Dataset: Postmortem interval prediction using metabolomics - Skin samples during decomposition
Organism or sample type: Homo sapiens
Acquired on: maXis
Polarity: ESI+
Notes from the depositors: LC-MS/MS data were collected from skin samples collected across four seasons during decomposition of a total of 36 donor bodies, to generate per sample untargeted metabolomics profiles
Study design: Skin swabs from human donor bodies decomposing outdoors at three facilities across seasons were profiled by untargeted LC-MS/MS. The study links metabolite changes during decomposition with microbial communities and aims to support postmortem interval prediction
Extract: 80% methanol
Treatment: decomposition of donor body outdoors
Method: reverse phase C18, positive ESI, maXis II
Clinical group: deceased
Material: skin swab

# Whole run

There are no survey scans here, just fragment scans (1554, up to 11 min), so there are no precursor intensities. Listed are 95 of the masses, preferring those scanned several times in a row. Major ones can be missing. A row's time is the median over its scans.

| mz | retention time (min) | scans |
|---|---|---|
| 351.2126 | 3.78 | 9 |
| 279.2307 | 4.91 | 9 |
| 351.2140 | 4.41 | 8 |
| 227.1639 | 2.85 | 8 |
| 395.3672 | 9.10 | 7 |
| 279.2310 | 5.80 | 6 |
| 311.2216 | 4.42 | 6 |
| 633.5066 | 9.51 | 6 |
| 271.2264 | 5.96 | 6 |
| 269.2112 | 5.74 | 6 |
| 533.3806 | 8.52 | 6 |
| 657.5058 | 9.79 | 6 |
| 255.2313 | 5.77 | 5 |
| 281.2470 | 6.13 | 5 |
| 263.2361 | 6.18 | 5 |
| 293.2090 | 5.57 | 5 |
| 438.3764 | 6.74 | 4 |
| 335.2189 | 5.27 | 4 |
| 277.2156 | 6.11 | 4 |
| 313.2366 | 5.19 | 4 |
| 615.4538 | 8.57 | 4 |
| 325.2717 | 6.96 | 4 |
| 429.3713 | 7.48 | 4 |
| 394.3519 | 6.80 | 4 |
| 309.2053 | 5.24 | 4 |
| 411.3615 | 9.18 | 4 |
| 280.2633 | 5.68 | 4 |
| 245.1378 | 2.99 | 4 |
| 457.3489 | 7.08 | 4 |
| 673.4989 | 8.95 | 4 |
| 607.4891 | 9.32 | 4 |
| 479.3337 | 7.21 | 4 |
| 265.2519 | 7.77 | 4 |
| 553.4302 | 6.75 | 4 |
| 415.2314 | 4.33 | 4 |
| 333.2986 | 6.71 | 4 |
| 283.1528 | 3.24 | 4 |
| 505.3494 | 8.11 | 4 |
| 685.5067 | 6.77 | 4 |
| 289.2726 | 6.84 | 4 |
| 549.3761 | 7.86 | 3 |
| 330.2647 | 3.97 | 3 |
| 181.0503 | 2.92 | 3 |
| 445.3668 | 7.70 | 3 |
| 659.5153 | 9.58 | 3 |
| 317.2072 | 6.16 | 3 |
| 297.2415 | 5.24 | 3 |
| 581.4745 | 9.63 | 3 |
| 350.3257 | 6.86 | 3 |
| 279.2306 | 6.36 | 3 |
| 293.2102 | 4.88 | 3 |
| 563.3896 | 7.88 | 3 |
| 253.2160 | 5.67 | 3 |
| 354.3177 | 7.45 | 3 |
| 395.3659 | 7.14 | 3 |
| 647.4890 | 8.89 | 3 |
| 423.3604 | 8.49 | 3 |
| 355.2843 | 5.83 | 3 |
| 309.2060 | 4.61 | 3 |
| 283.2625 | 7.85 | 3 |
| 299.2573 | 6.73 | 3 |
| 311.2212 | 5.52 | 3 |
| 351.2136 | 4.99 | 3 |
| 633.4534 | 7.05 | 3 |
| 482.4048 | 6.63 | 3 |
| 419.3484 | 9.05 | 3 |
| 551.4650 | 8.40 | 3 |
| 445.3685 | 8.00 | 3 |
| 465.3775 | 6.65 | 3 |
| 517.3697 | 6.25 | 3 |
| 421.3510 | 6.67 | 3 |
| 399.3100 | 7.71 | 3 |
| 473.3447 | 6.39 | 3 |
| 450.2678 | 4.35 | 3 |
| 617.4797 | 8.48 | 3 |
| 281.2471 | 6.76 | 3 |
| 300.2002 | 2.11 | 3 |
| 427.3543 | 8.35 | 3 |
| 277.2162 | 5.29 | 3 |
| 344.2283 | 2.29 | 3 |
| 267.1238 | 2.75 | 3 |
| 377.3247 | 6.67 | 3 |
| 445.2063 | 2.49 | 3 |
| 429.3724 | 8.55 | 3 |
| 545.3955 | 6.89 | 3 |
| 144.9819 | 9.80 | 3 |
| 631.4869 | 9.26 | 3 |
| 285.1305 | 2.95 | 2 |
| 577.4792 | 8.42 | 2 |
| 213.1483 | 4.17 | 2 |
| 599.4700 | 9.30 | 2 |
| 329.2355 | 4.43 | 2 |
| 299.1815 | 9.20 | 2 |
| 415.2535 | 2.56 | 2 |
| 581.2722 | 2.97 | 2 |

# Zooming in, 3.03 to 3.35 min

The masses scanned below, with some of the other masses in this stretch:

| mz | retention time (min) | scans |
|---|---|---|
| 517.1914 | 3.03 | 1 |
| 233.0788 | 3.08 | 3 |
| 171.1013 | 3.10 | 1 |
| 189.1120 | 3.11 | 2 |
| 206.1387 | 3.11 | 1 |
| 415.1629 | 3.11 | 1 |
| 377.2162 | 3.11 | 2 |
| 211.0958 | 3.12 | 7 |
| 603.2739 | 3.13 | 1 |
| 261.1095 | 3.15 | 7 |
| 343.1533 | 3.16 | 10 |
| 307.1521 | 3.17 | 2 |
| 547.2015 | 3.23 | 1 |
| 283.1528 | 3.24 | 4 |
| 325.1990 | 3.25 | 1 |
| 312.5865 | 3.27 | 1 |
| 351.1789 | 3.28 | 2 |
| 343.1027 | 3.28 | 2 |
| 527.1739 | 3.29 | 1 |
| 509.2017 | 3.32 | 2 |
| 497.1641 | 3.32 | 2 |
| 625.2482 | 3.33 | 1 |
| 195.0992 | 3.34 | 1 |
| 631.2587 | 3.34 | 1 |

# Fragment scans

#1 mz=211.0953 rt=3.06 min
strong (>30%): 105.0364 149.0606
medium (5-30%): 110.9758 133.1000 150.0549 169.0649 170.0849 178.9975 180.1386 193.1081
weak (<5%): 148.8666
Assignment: [M+H]+ of C11H14O4, probably 2-(2-Hydroxyethoxy)ethyl benzoate, O=C(OCCOCCO)c1ccccc1. Likely class: Benzene and substituted derivatives. A better scan would help confirm this.
Candidates for C11H14O4 [M+H]+, with the chance of each: 2-(2-Hydroxyethoxy)ethyl benzoate, O=C(OCCOCCO)c1ccccc1 (77%); none of these (23%)
Peak assignments: m/z 149.0606 C9H9O2+ loss of C2H6O2; m/z 133.1000 C10H13+ loss of CH2O4

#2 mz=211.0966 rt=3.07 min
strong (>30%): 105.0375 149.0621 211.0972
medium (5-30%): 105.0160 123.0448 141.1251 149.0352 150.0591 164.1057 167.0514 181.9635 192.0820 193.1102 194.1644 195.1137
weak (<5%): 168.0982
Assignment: Composition C11H15O4+; not identified further. A better scan would help confirm this. Much of the strong signal is not assigned to this ion.

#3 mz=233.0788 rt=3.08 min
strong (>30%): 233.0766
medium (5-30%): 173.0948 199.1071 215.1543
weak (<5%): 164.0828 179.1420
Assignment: Tentative composition C11H14NaO4+. This ion alone may not settle the call.

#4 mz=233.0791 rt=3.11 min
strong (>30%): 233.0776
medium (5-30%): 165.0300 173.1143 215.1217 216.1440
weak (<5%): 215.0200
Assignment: Tentative composition C11H14NaO4+. This ion alone may not settle the call.

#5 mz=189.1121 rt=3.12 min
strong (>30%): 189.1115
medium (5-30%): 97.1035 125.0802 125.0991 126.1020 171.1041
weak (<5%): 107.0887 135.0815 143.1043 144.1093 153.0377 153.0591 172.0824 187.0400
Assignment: Composition C9H17O4+; not identified further. A better scan would help confirm this.

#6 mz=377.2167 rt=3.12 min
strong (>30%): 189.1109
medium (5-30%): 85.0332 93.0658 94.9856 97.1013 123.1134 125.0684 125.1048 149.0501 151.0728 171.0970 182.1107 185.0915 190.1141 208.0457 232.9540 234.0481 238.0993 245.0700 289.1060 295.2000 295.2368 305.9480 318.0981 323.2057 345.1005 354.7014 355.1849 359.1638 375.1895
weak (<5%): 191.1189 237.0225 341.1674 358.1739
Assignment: [2M+H]+ of C9H16O4, probably Azelaic acid, O=C(O)CCCCCCCC(=O)O. Likely class: Fatty Acyls. This ion alone may not settle the call.
Peak assignments: m/z 323.2057 C15H31O7+ loss of C3H2O; m/z 189.1109 C9H17O4+ loss of C9H16O4; m/z 97.1013 C7H13+

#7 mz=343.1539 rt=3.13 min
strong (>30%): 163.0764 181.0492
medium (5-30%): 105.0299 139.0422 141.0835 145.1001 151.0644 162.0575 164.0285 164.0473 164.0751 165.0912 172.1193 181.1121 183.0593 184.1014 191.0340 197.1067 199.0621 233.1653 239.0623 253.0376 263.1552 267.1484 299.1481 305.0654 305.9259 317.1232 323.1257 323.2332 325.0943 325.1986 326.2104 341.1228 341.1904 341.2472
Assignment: [M+H]+ of C20H22O5; probably Di(propylene glycol) dibenzoate, CC(COCC(C)OC(=O)c1ccccc1)OC(=O)c1ccccc1 or a near isomer.
Candidates for C20H22O5 [M+H]+, with the chance of each: Di(propylene glycol) dibenzoate, CC(COCC(C)OC(=O)c1ccccc1)OC(=O)c1ccccc1 (43%); 3-(3-benzoyloxypropoxy)propyl benzoate, O=C(OCCCOCCCOC(=O)c1ccccc1)c1ccccc1 (7%); 2-(2-benzoyloxypropoxy)propyl benzoate, CC(COC(=O)c1ccccc1)OCC(C)OC(=O)c1ccccc1 (6%); none of these (44%)
Peak assignments: m/z 199.0621 C9H11O5+ loss of C11H12; m/z 191.0340 C10H7O4+ loss of C10H16O; m/z 181.0492 C9H9O4+ loss of C11H14O; m/z 165.0912 C10H13O2+ loss of C10H10O3; m/z 163.0764 C10H11O2+ loss of C10H12O3; m/z 145.1001 C11H13+ loss of C9H10O5

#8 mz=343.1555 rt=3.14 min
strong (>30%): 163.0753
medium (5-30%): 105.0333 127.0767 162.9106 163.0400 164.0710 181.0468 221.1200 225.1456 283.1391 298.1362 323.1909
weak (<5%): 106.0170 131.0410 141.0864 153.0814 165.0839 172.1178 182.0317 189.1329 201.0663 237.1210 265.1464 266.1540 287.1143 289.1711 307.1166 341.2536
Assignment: [M+H]+ of C20H22O5; best candidate, uncertain: Di(propylene glycol) dibenzoate, CC(COCC(C)OC(=O)c1ccccc1)OC(=O)c1ccccc1.
Candidates for C20H22O5 [M+H]+, with the chance of each: Di(propylene glycol) dibenzoate, CC(COCC(C)OC(=O)c1ccccc1)OC(=O)c1ccccc1 (52%); 2-(2-benzoyloxypropoxy)propyl benzoate, CC(COC(=O)c1ccccc1)OCC(C)OC(=O)c1ccccc1 (8%); 3-(3-benzoyloxypropoxy)propyl benzoate, O=C(OCCCOCCCOC(=O)c1ccccc1)c1ccccc1 (5%); none of these (35%)
Peak assignments: m/z 163.0753 C10H11O2+ loss of C10H12O3; m/z 163.0400 C9H7O3+ loss of C11H16O2; m/z 127.0767 C7H11O2+; m/z 105.0333 C7H5O+

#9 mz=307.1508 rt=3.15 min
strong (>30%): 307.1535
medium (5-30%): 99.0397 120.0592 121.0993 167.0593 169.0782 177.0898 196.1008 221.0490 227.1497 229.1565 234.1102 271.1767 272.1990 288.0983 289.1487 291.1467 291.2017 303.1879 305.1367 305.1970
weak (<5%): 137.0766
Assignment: Tentative composition C15H24NaO5+. This ion alone may not settle the call.

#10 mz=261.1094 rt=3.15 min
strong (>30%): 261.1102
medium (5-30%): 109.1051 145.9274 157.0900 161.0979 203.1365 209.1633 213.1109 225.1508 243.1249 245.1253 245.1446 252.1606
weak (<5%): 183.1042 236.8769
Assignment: Composition C13H18NaO4+; not identified further. This ion alone may not settle the call.

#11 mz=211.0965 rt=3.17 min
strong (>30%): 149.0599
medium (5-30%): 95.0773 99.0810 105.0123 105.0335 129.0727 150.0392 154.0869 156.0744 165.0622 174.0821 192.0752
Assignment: [M+H]+ of C11H14O4, probably 2-(2-Hydroxyethoxy)ethyl benzoate, O=C(OCCOCCO)c1ccccc1.
Candidates for C11H14O4 [M+H]+, with the chance of each: 2-(2-Hydroxyethoxy)ethyl benzoate, O=C(OCCOCCO)c1ccccc1 (70%); none of these (30%)
Peak assignments: m/z 149.0599 C9H9O2+ loss of C2H6O2; m/z 105.0335 C7H5O+ benzoyl; m/z 99.0810 C6H11O+ loss of C5H4O3

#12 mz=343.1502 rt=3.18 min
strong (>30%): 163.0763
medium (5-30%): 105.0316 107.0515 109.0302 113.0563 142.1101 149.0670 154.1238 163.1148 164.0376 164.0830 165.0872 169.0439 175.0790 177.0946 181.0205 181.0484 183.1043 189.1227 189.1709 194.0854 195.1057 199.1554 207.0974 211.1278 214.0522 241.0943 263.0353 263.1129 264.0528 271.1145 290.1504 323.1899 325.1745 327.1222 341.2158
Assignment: [M+H]+ of C20H22O5; best candidate, uncertain: Di(propylene glycol) dibenzoate, CC(COCC(C)OC(=O)c1ccccc1)OC(=O)c1ccccc1.
Candidates for C20H22O5 [M+H]+, with the chance of each: Di(propylene glycol) dibenzoate, CC(COCC(C)OC(=O)c1ccccc1)OC(=O)c1ccccc1 (52%); none of these (48%)
Peak assignments: m/z 327.1222 C19H19O5+ loss of CH4; m/z 271.1145 C20H15O+; m/z 181.0484 C9H9O4+ loss of C11H14O; m/z 163.0763 C10H11O2+ loss of C10H12O3; m/z 109.0302 C6H5O2+

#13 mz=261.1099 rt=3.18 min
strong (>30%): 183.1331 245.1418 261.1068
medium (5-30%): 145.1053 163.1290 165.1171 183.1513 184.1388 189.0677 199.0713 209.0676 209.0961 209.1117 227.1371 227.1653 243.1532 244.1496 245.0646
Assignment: Composition C13H18NaO4+; not identified further. This ion alone may not settle the call. Much of the strong signal is not assigned to this ion.

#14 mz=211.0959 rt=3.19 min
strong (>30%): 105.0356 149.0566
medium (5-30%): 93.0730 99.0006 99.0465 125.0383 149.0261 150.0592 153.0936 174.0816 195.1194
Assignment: Composition C11H15O4+; not identified further. A better scan would help confirm this. Much of the strong signal is not assigned to this ion.

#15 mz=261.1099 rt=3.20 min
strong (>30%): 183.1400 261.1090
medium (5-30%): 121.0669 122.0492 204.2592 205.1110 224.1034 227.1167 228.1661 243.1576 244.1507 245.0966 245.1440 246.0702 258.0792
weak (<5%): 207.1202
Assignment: Tentative composition C13H18NaO4+. This ion alone may not settle the call. Much of the strong signal is not assigned to this ion.

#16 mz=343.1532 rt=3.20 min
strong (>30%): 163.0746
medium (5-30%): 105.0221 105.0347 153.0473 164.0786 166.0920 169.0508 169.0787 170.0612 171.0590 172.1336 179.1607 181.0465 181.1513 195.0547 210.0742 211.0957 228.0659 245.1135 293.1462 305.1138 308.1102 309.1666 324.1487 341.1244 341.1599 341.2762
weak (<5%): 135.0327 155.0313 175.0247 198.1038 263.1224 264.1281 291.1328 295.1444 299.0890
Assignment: [M+H]+ of C20H22O5; probably Di(propylene glycol) dibenzoate, CC(COCC(C)OC(=O)c1ccccc1)OC(=O)c1ccccc1 or a near isomer.
Candidates for C20H22O5 [M+H]+, with the chance of each: Di(propylene glycol) dibenzoate, CC(COCC(C)OC(=O)c1ccccc1)OC(=O)c1ccccc1 (43%); 3-(3-benzoyloxypropoxy)propyl benzoate, O=C(OCCCOCCCOC(=O)c1ccccc1)c1ccccc1 (6%); 2-(2-benzoyloxypropoxy)propyl benzoate, CC(COC(=O)c1ccccc1)OCC(C)OC(=O)c1ccccc1 (6%); none of these (45%)
Peak assignments: m/z 299.0890 C17H15O5+ loss of C3H8; m/z 211.0957 C11H15O4+ loss of C9H8O; m/z 169.0508 C8H9O4+ loss of C12H14O; m/z 163.0746 C10H11O2+ loss of C10H12O3; m/z 105.0347 C7H5O+

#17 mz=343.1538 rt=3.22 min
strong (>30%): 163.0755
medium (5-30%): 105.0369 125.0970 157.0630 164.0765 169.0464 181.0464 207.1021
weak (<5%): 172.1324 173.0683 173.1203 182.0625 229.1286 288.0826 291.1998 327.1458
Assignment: [M+H]+ of C20H22O5; probably Di(propylene glycol) dibenzoate, CC(COCC(C)OC(=O)c1ccccc1)OC(=O)c1ccccc1 or a near isomer.
Candidates for C20H22O5 [M+H]+, with the chance of each: Di(propylene glycol) dibenzoate, CC(COCC(C)OC(=O)c1ccccc1)OC(=O)c1ccccc1 (43%); 2-(2-benzoyloxypropoxy)propyl benzoate, CC(COC(=O)c1ccccc1)OCC(C)OC(=O)c1ccccc1 (4%); none of these (53%)
Peak assignments: m/z 207.1021 C12H15O3+ loss of C8H8O2; m/z 163.0755 C10H11O2+ loss of C10H12O3; m/z 125.0970 C8H13O+

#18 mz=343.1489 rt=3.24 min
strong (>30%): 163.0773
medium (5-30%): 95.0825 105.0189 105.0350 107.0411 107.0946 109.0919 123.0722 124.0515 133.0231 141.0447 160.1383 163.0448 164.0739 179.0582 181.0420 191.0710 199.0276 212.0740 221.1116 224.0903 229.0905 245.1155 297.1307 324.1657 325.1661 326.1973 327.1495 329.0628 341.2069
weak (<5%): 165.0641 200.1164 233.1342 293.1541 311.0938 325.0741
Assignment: [M+H]+ of C20H22O5; probably Di(propylene glycol) dibenzoate, CC(COCC(C)OC(=O)c1ccccc1)OC(=O)c1ccccc1 or a near isomer. A better scan would help confirm this.
Candidates for C20H22O5 [M+H]+, with the chance of each: Di(propylene glycol) dibenzoate, CC(COCC(C)OC(=O)c1ccccc1)OC(=O)c1ccccc1 (35%); 2-(2-benzoyloxypropoxy)propyl benzoate, CC(COC(=O)c1ccccc1)OCC(C)OC(=O)c1ccccc1 (3%); none of these (62%)
Peak assignments: m/z 245.1155 C15H17O3+ loss of C5H6O2; m/z 233.1342 C18H17+ loss of C2H6O5; m/z 191.0710 C11H11O3+ loss of C9H12O2; m/z 163.0773 C10H11O2+ loss of C10H12O3; m/z 105.0350 C7H5O+; m/z 105.0189 C3H5O4+

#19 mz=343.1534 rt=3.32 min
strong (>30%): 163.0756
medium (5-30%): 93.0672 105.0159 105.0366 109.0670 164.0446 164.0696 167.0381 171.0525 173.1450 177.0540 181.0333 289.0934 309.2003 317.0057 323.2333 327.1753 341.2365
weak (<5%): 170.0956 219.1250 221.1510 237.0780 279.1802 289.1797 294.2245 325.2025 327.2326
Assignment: [M+H]+ of C20H22O5; probably Di(propylene glycol) dibenzoate, CC(COCC(C)OC(=O)c1ccccc1)OC(=O)c1ccccc1 or a near isomer.
Candidates for C20H22O5 [M+H]+, with the chance of each: Di(propylene glycol) dibenzoate, CC(COCC(C)OC(=O)c1ccccc1)OC(=O)c1ccccc1 (43%); 3-(3-benzoyloxypropoxy)propyl benzoate, O=C(OCCCOCCCOC(=O)c1ccccc1)c1ccccc1 (4%); 2-(2-benzoyloxypropoxy)propyl benzoate, CC(COC(=O)c1ccccc1)OCC(C)OC(=O)c1ccccc1 (4%); none of these (49%)
Peak assignments: m/z 237.0780 C12H13O5+ loss of C8H10; m/z 177.0540 C10H9O3+ loss of C10H14O2; m/z 163.0756 C10H11O2+ loss of C10H12O3

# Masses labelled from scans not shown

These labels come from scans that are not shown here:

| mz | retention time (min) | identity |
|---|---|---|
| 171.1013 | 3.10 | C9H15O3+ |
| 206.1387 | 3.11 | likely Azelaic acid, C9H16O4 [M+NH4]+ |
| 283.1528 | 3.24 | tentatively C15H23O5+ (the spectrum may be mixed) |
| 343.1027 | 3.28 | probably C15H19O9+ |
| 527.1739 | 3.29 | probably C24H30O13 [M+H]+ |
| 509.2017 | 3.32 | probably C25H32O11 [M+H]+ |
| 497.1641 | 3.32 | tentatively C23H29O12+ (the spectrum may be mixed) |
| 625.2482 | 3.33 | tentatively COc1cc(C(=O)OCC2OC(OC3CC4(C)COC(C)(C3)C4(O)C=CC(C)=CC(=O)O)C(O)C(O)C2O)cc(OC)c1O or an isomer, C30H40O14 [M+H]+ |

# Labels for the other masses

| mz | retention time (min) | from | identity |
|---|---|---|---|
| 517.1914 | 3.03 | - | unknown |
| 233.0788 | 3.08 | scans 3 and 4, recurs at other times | tentatively C11H14NaO4+ (perhaps background, or a peak's tail) |
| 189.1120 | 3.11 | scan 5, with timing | probably [M+H]+ of the molecule that gives 206.1387 (likely Azelaic acid) |
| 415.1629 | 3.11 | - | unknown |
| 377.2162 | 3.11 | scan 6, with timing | probably [2M+H]+ of the molecule that gives 206.1387 (likely Azelaic acid) |
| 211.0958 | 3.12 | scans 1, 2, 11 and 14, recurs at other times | likely 2-(2-Hydroxyethoxy)ethyl benzoate, C11H14O4 [M+H]+, usually a lab contaminant (perhaps background, or a peak's tail) |
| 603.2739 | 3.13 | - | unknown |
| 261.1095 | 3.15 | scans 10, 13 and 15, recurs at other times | probably C13H18NaO4+ (perhaps background, or a peak's tail) |
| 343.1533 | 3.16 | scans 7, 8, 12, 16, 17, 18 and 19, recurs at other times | likely Di(propylene glycol) dibenzoate or an isomer, C20H22O5 [M+H]+, usually a lab contaminant (perhaps background, or a peak's tail) |
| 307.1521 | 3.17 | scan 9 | tentatively C15H24NaO5+ |
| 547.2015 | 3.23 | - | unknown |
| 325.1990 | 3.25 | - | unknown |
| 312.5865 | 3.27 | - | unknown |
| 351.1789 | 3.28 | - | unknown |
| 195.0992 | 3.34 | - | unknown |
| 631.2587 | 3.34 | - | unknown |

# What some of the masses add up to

- At 3.11 min, 3 masses probably come from one molecule, likely Azelaic acid (C9H16O4): 206.1387 [M+NH4]+, 189.1120 [M+H]+ and 377.2162 [2M+H]+.